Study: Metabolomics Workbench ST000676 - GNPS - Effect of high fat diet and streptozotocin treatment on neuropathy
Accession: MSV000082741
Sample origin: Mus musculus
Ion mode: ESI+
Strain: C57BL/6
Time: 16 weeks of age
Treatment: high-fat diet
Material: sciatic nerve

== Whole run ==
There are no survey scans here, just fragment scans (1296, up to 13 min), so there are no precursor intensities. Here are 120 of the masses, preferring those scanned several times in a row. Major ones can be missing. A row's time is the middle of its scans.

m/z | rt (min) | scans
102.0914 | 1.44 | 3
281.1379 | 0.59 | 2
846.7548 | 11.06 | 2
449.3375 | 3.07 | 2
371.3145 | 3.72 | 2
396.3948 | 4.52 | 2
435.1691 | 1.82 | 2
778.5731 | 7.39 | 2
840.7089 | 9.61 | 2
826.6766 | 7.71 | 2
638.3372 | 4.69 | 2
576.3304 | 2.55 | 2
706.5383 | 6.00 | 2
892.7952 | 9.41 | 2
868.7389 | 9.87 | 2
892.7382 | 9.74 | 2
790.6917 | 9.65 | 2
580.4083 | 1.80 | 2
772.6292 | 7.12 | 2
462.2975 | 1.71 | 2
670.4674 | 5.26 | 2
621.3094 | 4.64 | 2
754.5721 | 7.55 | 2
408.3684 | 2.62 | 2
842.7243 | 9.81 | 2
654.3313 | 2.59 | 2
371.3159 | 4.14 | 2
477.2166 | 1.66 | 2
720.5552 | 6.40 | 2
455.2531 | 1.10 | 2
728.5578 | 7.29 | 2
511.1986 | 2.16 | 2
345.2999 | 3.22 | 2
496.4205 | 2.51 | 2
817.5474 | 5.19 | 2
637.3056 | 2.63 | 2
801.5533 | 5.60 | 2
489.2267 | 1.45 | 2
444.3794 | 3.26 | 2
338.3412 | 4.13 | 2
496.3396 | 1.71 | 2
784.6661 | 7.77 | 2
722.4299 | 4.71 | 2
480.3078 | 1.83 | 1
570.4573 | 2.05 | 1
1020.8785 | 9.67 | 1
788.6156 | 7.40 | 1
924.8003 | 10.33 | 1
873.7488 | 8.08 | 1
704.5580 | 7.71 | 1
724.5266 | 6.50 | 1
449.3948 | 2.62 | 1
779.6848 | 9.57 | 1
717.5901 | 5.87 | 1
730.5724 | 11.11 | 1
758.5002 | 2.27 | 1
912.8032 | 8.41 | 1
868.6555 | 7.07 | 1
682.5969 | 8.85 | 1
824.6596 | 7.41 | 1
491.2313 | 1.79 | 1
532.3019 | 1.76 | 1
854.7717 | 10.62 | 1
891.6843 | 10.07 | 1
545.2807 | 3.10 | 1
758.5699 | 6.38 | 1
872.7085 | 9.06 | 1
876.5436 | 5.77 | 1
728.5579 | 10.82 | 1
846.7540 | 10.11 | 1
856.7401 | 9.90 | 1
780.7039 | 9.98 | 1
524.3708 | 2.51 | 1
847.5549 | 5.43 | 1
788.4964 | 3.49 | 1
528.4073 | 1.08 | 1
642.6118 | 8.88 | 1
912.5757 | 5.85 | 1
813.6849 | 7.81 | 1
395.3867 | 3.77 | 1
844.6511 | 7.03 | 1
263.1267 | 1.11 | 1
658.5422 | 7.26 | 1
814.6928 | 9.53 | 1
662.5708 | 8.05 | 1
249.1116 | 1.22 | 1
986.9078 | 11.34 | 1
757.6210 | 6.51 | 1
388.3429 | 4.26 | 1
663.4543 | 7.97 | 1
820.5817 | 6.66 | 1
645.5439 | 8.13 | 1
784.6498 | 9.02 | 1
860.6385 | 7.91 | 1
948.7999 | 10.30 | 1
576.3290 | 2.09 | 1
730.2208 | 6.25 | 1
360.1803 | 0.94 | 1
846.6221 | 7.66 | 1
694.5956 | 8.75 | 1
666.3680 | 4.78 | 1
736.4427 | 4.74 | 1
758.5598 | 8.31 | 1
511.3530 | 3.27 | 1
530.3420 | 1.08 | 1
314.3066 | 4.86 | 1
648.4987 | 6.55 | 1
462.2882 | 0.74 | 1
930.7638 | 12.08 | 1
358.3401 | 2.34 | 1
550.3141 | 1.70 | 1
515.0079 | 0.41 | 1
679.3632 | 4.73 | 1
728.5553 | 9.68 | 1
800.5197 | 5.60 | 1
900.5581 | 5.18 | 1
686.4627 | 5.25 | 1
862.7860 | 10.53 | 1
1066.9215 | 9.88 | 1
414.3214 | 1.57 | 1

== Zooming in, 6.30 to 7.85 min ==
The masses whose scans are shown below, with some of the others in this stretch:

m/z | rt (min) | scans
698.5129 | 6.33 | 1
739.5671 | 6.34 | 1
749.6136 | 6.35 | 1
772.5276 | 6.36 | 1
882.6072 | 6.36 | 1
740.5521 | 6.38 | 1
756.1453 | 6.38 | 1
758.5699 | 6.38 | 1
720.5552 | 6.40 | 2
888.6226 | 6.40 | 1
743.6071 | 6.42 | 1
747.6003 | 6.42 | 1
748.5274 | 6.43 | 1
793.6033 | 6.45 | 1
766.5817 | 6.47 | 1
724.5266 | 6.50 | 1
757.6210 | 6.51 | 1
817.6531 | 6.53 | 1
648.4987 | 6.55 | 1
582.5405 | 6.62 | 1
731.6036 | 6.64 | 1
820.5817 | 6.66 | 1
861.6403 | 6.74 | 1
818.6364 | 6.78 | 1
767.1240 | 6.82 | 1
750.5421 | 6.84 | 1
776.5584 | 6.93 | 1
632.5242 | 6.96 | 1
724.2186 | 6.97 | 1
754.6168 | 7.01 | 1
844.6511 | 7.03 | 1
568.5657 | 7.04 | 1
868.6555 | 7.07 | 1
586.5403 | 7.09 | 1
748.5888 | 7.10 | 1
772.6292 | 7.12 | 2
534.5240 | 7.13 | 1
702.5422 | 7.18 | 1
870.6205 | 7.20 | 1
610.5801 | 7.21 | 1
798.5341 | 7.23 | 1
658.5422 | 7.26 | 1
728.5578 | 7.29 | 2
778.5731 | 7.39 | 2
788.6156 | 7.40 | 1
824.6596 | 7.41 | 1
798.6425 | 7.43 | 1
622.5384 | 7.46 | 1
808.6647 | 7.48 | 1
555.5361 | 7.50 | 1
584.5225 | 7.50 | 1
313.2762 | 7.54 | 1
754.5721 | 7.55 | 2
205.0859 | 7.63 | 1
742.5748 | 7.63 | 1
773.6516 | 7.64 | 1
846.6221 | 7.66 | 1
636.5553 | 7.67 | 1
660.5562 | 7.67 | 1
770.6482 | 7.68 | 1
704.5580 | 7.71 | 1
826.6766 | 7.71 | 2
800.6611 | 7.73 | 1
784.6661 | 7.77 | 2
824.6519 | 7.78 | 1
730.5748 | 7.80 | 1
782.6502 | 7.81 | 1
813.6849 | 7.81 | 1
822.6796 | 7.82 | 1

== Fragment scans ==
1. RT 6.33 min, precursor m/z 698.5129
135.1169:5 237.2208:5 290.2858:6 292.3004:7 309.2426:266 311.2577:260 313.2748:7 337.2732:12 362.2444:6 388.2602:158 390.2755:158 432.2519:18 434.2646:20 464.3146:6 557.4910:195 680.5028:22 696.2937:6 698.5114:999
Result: A weak lead: PE O-34:4, C39H72NO7P, [M+H]+. Confidence 0.51.
Peaks: 309.2426: C19H33O3+; 311.2577: C19H35O3+; 337.2732: C21H37O3+; 388.2602: C20H39NO4P+; 390.2755: C20H41NO4P+; 432.2519: C21H39NO6P+; 434.2646: C21H41NO6P+; 557.4910: C37H65O3+; 680.5028: C39H71NO6P+; 698.5114: C39H73NO7P+ (precursor)

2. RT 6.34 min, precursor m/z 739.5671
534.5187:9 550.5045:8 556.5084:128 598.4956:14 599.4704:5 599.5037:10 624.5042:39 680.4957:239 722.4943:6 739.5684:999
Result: C40H81N2NaO6P+; most likely C40H81N2O6P as [M+Na]+. No structure assigned. Confidence 0.85.
Peaks: 556.5084: C37H66NO2+; 598.4956: C35H69NO4P+; 680.4957: C37H72NNaO6P+; 739.5684: C40H81N2NaO6P+ (precursor)

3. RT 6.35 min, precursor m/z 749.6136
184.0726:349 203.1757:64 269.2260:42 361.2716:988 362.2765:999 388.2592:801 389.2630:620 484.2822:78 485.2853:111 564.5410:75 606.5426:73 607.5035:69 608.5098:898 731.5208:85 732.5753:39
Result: Best ion formula, uncertain: C41H86N2O7P+. Confidence 0.59.
Peaks: 184.0726: C5H15NO4P+; 203.1757: C10H23N2O2+; 269.2260: C20H29+; 361.2716: C23H37O3+; 388.2592: C20H39NO4P+; 606.5426: C38H72NO4+; 607.5035: C34H72O6P+

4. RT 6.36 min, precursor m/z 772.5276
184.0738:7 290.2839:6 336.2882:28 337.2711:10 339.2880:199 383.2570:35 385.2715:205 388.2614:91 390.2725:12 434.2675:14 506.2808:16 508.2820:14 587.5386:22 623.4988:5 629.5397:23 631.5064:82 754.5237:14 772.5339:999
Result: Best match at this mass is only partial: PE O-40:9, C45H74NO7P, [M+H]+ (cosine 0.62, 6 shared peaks). Mass differences fit C2H8NO4P to 631.5064.

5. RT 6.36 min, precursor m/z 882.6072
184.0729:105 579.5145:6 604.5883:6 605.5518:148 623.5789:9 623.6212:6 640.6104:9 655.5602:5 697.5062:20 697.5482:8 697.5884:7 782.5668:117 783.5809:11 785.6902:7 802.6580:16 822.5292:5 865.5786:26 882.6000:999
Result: The ion is C45H89NO13P+. A better scan would help confirm this. Confidence 0.96.
Peaks: 184.0729: C5H15NO4P+; 697.5884: C42H82O5P+; 782.5668: C44H81NO8P+; 865.5786: C45H86O13P+; 882.6000: C45H89NO13P+ (precursor)

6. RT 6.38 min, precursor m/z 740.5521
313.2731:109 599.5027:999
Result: Likely the lipid PC O-32:1 (C40H80NO7P, [M+Na]+). Another ion of the same compound would help confirm this. Confidence 0.81.
Peaks: 313.2731: C19H37O3+

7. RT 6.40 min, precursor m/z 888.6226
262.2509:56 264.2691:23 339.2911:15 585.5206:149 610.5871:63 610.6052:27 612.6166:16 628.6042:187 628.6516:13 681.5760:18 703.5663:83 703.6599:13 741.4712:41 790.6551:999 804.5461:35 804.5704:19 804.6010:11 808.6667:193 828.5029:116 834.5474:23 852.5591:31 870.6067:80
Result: A weak lead: SHexCer 42:3;O2, C48H89NO11S, [M+H]+. Confidence 0.97.
Peaks: 262.2509: C18H32N+; 585.5206: C39H69O3+; 790.6551: C48H88NO7+; 808.6667: C48H90NO8+; 870.6067: C48H88NO10S+

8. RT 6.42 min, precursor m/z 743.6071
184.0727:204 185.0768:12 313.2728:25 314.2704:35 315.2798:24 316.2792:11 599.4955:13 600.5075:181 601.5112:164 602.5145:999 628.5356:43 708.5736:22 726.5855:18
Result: Lipid SM 37:2;O2 (C42H83N2O6P, [M+H]+); chains and positions are not fixed. A better scan would help confirm this. Confidence 0.91.
Peaks: 184.0727: C5H15NO4P+; 600.5075: C35H71NO4P+

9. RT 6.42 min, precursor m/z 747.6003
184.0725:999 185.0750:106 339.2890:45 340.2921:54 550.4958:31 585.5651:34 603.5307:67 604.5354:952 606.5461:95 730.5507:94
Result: Best ion formula, uncertain: C41H84N2O7P+. Another ion of the same compound would help confirm this.

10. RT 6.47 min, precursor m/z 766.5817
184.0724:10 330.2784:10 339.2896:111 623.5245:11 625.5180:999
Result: A weak lead: HexCer 36:1;O3, C42H81NO9, [M+Na]+. Another ion of the same compound would help confirm this. Confidence 0.63.
Peaks: 339.2896: C21H39O3+

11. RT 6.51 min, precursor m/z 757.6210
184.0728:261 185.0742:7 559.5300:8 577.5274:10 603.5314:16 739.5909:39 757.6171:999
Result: Lipid: SM 38:2;O2 (C43H85N2O6P, [M+H]+).
Peaks: 184.0728: C5H15NO4P+; 757.6171: C43H86N2O6P+ (precursor)

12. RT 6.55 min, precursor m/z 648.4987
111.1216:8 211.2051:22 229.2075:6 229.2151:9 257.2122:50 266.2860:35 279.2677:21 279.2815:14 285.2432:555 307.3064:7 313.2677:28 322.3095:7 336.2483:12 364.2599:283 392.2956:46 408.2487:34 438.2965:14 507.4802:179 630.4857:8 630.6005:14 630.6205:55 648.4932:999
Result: The ion is C35H71NO7P+. Confidence 0.99.
Peaks: 285.2432: C17H33O3+; 364.2599: C18H39NO4P+; 408.2487: C19H39NO6P+; 648.4932: C35H71NO7P+ (precursor)

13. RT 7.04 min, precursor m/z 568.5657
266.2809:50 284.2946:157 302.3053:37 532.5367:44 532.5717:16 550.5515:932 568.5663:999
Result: The ion is C36H74NO3+. Confidence 1.00.
Peaks: 284.2946: C18H38NO+; 302.3053: C18H40NO2+; 550.5515: C36H72NO2+; 568.5663: C36H74NO3+ (precursor)

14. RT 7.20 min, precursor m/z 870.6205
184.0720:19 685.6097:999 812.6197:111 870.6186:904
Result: The ion is C48H89NO10P+. Confidence 1.00. Class: Glycerophospholipids.
Peaks: 685.6097: C45H81O4+; 870.6186: C48H89NO10P+ (precursor)

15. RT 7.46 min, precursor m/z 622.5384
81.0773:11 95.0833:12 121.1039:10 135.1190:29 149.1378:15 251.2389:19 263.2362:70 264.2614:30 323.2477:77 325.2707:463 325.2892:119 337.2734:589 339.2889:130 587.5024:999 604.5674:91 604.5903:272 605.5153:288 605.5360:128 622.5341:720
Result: Lipid: DG 17:1_18:2 (C38H68O5, [M+NH4]+). Chain lengths come from the fragments; sn-positions and double-bond positions are open.
Peaks: 263.2362: C18H31O+; 325.2892: C24H37+; 337.2734: C21H37O3+; 339.2889: C21H39O3+; 587.5024: C38H67O4+; 605.5153: C38H69O5+; 605.5360: C38H71NO4+•; 622.5341: C38H72NO5+ (precursor)

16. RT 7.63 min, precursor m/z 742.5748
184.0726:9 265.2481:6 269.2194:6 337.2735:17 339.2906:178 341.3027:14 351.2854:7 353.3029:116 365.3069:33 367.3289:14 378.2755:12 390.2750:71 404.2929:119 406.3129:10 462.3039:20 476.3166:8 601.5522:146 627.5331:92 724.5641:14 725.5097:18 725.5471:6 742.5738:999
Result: The ion is C42H81NO7P+. Confidence 0.98.
Peaks: 184.0726: C5H15NO4P+; 337.2735: C21H37O3+; 339.2906: C24H37N+•; 341.3027: C21H41O3+; 353.3029: C22H41O3+; 365.3069: C26H39N+•; 378.2755: C19H41NO4P+; 390.2750: C20H41NO4P+; 601.5522: C40H73O3+; 627.5331: C41H71O4+; 724.5641: C42H79NO6P+; 742.5738: C42H81NO7P+ (precursor)

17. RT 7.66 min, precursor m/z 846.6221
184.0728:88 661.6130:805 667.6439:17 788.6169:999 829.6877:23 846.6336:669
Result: Level 3: PS 40:1 | C46H88NO10P | [M+H]+. Sum composition; the individual chains are not resolved.
Peaks: 661.6130: C43H81O4+; 788.6169: C44H87NO8P+

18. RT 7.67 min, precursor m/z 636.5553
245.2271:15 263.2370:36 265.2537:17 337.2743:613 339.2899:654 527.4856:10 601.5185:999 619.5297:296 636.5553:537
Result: Level 3: DG 18:1_18:2 | C39H70O5 | [M+NH4]+. Double-bond positions are not determined.
Peaks: 337.2743: C21H37O3+; 339.2899: C21H39O3+; 601.5185: C39H69O4+; 619.5297: C39H71O5+; 636.5553: C39H74NO5+ (precursor)

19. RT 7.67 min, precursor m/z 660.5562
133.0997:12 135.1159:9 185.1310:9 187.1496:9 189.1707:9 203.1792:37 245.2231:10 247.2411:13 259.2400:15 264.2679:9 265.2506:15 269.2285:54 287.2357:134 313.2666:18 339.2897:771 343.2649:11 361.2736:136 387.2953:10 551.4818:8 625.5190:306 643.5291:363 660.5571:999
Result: Lipid: DG 18:1_20:4 (C41H70O5, [M+NH4]+). Chain lengths come from the fragments; sn-positions and double-bond positions are open.
Peaks: 203.1792: C15H23+; 287.2357: C20H31O+; 339.2897: C21H39O3+; 361.2736: C23H37O3+; 625.5190: C41H69O4+; 643.5291: C41H71O5+; 660.5571: C41H74NO5+ (precursor)

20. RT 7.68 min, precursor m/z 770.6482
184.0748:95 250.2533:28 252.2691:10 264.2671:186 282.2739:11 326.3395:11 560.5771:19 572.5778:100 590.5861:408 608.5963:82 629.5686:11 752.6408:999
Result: C45H88NO8+; most likely C45H87NO8 as [M+H]+. No structure assigned. Confidence 0.99.
Peaks: 184.0748: C12H10NO+; 264.2671: C18H34N+; 572.5778: C39H74NO+; 590.5861: C39H76NO2+; 608.5963: C39H78NO3+; 752.6408: C45H86NO7+

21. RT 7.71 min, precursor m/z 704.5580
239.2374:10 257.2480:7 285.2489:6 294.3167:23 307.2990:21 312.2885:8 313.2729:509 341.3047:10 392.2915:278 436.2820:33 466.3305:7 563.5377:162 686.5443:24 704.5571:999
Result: Lipid PE O-34:1 (C39H78NO7P, [M+H]+); chains and positions are not fixed. Confidence 0.94.
Peaks: 307.2990: C21H39O+; 313.2729: C19H37O3+; 392.2915: C20H43NO4P+; 436.2820: C21H43NO6P+; 563.5377: C37H71O3+; 686.5443: C39H77NO6P+; 704.5571: C39H79NO7P+ (precursor)

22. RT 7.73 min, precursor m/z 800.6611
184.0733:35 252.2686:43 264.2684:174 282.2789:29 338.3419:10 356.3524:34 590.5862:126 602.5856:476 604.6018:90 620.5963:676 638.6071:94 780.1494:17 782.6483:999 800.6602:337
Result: C46H90NO9+; most likely C46H89NO9 as [M+H]+. No structure assigned. Confidence 1.00.
Peaks: 252.2686: C17H34N+; 264.2684: C18H34N+; 590.5862: C39H76NO2+; 602.5856: C40H76NO2+; 604.6018: C40H78NO2+; 620.5963: C40H78NO3+; 638.6071: C40H80NO4+; 782.6483: C46H88NO8+; 800.6602: C46H90NO9+ (precursor)

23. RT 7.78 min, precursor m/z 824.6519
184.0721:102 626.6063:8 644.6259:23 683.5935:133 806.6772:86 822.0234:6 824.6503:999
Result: Lipid: PC O-40:4 (C48H90NO7P, [M+H]+). Only the total of carbons and double bonds is known.
Peaks: 184.0721: C5H15NO4P+; 626.6063: C39H80NO4+; 683.5935: C45H79O4+; 824.6503: C48H91NO7P+ (precursor)

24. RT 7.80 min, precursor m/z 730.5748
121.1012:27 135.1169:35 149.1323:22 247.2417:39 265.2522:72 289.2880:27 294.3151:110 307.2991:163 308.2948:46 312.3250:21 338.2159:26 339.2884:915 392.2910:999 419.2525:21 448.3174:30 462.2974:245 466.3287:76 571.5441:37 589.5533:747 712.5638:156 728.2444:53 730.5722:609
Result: C41H81NO7P+; most likely C41H80NO7P as [M+H]+. No structure assigned. Confidence 0.99.
Peaks: 265.2522: C18H33O+; 294.3151: C20H40N+; 307.2991: C21H39O+; 308.2948: C20H38NO+; 339.2884: C21H39O3+; 392.2910: C20H43NO4P+; 462.2974: C23H45NO6P+; 466.3287: C23H49NO6P+; 589.5533: C39H73O3+; 712.5638: C41H79NO6P+; 730.5722: C41H81NO7P+ (precursor)

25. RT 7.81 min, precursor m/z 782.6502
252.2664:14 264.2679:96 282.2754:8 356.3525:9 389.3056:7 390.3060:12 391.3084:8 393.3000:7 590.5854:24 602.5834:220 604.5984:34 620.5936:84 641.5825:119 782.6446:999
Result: Elutes with scan 22, and together they fit one molecule, C46H89NO9, as [M+H]+ there and [M+H-H2O]+ here. Without that clue: Fragments are those of a hexosylceramide. Mass fits HexCer 18:1;O2/22:1, C46H87NO8, as [M+H]+. Double-bond positions are not determined.
Peaks: 264.2679: C18H34N+; 356.3525: C22H46NO2+; 590.5854: C39H76NO2+; 602.5834: C40H76NO2+; 604.5984: C40H78NO2+; 620.5936: C40H78NO3+; 641.5825: C43H77O3+; 782.6446: C46H88NO8+ (precursor)

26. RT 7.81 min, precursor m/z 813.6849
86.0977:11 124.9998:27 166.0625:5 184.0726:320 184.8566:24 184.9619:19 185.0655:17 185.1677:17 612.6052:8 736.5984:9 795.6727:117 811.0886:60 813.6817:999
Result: sphingomyelin; SM 42:2;O2; C47H93N2O6P; [M+H]+.
Peaks: 124.9998: C2H6O4P+; 184.0726: C5H15NO4P+; 795.6727: C47H92N2O5P+; 813.6817: C47H94N2O6P+ (precursor)

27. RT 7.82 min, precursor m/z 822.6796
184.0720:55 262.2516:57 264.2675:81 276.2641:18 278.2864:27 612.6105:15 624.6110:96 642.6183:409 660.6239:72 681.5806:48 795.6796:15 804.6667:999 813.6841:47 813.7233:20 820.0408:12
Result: C49H92NO8+; most likely C49H91NO8 as [M+H]+. No structure assigned. Confidence 0.99.
Peaks: 262.2516: C18H32N+; 264.2675: C18H34N+; 642.6183: C43H80NO2+; 660.6239: C43H82NO3+; 804.6667: C49H90NO7+

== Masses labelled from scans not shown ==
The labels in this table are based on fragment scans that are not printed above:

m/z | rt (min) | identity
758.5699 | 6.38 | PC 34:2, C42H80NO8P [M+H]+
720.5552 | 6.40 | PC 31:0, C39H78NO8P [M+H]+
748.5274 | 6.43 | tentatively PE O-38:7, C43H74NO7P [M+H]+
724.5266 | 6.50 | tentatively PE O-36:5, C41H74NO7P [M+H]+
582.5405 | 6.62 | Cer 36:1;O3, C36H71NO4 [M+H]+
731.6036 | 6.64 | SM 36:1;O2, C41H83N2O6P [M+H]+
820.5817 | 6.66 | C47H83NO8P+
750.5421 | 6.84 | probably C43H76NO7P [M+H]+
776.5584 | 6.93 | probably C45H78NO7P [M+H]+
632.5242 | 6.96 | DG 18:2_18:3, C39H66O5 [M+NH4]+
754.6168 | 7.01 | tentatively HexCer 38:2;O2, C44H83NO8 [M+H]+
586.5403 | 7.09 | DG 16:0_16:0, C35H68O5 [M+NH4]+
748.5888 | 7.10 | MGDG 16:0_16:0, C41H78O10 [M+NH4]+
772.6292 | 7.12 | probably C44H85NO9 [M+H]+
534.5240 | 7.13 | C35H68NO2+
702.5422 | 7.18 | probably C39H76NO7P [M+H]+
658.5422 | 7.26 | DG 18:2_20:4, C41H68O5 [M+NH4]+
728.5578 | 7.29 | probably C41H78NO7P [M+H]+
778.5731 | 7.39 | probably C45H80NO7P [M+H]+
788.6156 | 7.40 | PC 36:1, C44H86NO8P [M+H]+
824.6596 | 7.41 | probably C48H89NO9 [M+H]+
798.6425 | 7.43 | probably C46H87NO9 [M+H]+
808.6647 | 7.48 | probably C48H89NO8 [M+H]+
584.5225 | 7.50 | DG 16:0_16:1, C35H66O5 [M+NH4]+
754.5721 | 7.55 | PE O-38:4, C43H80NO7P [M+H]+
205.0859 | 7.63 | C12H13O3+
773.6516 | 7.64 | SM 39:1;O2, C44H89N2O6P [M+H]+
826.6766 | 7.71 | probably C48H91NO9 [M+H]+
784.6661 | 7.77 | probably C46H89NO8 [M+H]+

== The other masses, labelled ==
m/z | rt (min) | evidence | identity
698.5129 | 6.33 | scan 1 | tentatively PE O-34:4, C39H72NO7P [M+H]+
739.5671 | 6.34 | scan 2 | probably C40H81N2O6P [M+Na]+
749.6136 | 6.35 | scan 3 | tentatively C41H86N2O7P+
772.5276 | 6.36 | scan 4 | unknown
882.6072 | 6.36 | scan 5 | probably C45H89NO13P+
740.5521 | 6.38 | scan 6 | likely PC O-32:1, C40H80NO7P [M+Na]+
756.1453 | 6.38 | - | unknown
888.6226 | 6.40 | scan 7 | tentatively SHexCer 42:3;O2, C48H89NO11S [M+H]+
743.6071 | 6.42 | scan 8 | likely SM 37:2;O2, C42H83N2O6P [M+H]+
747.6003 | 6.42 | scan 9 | tentatively C41H84N2O7P+
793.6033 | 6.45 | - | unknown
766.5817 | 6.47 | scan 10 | tentatively HexCer 36:1;O3, C42H81NO9 [M+Na]+
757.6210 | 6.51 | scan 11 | SM 38:2;O2, C43H85N2O6P [M+H]+
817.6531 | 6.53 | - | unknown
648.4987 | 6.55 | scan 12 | C35H71NO7P+
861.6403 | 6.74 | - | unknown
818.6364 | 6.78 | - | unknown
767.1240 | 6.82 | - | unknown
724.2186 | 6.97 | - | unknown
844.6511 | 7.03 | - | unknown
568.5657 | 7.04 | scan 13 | C36H74NO3+
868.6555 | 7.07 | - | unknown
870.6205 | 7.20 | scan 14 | C48H89NO10P+
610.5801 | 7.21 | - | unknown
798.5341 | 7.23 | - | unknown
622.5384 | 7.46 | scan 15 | DG 17:1_18:2, C38H68O5 [M+NH4]+
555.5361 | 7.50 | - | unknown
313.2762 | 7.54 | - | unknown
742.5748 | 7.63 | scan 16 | C42H81NO7P+
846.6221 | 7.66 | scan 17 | PS 40:1, C46H88NO10P [M+H]+
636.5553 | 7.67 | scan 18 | DG 18:1_18:2, C39H70O5 [M+NH4]+
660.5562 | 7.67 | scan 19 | DG 18:1_20:4, C41H70O5 [M+NH4]+
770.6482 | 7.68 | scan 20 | probably C45H87NO8 [M+H]+
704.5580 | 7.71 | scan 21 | PE O-34:1, C39H78NO7P [M+H]+
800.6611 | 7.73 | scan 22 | probably C46H89NO9 [M+H]+
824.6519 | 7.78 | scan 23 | PC O-40:4, C48H90NO7P [M+H]+
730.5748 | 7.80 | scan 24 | probably C41H80NO7P [M+H]+
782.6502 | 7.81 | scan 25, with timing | HexCer 18:1;O2/22:1, C46H87NO8 [M+H]+, though it may just be [M+H-H2O]+ of the molecule that gives 800.6611 (C46H89NO9)
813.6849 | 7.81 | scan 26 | SM 42:2;O2, C47H93N2O6P [M+H]+
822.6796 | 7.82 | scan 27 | probably C49H91NO8 [M+H]+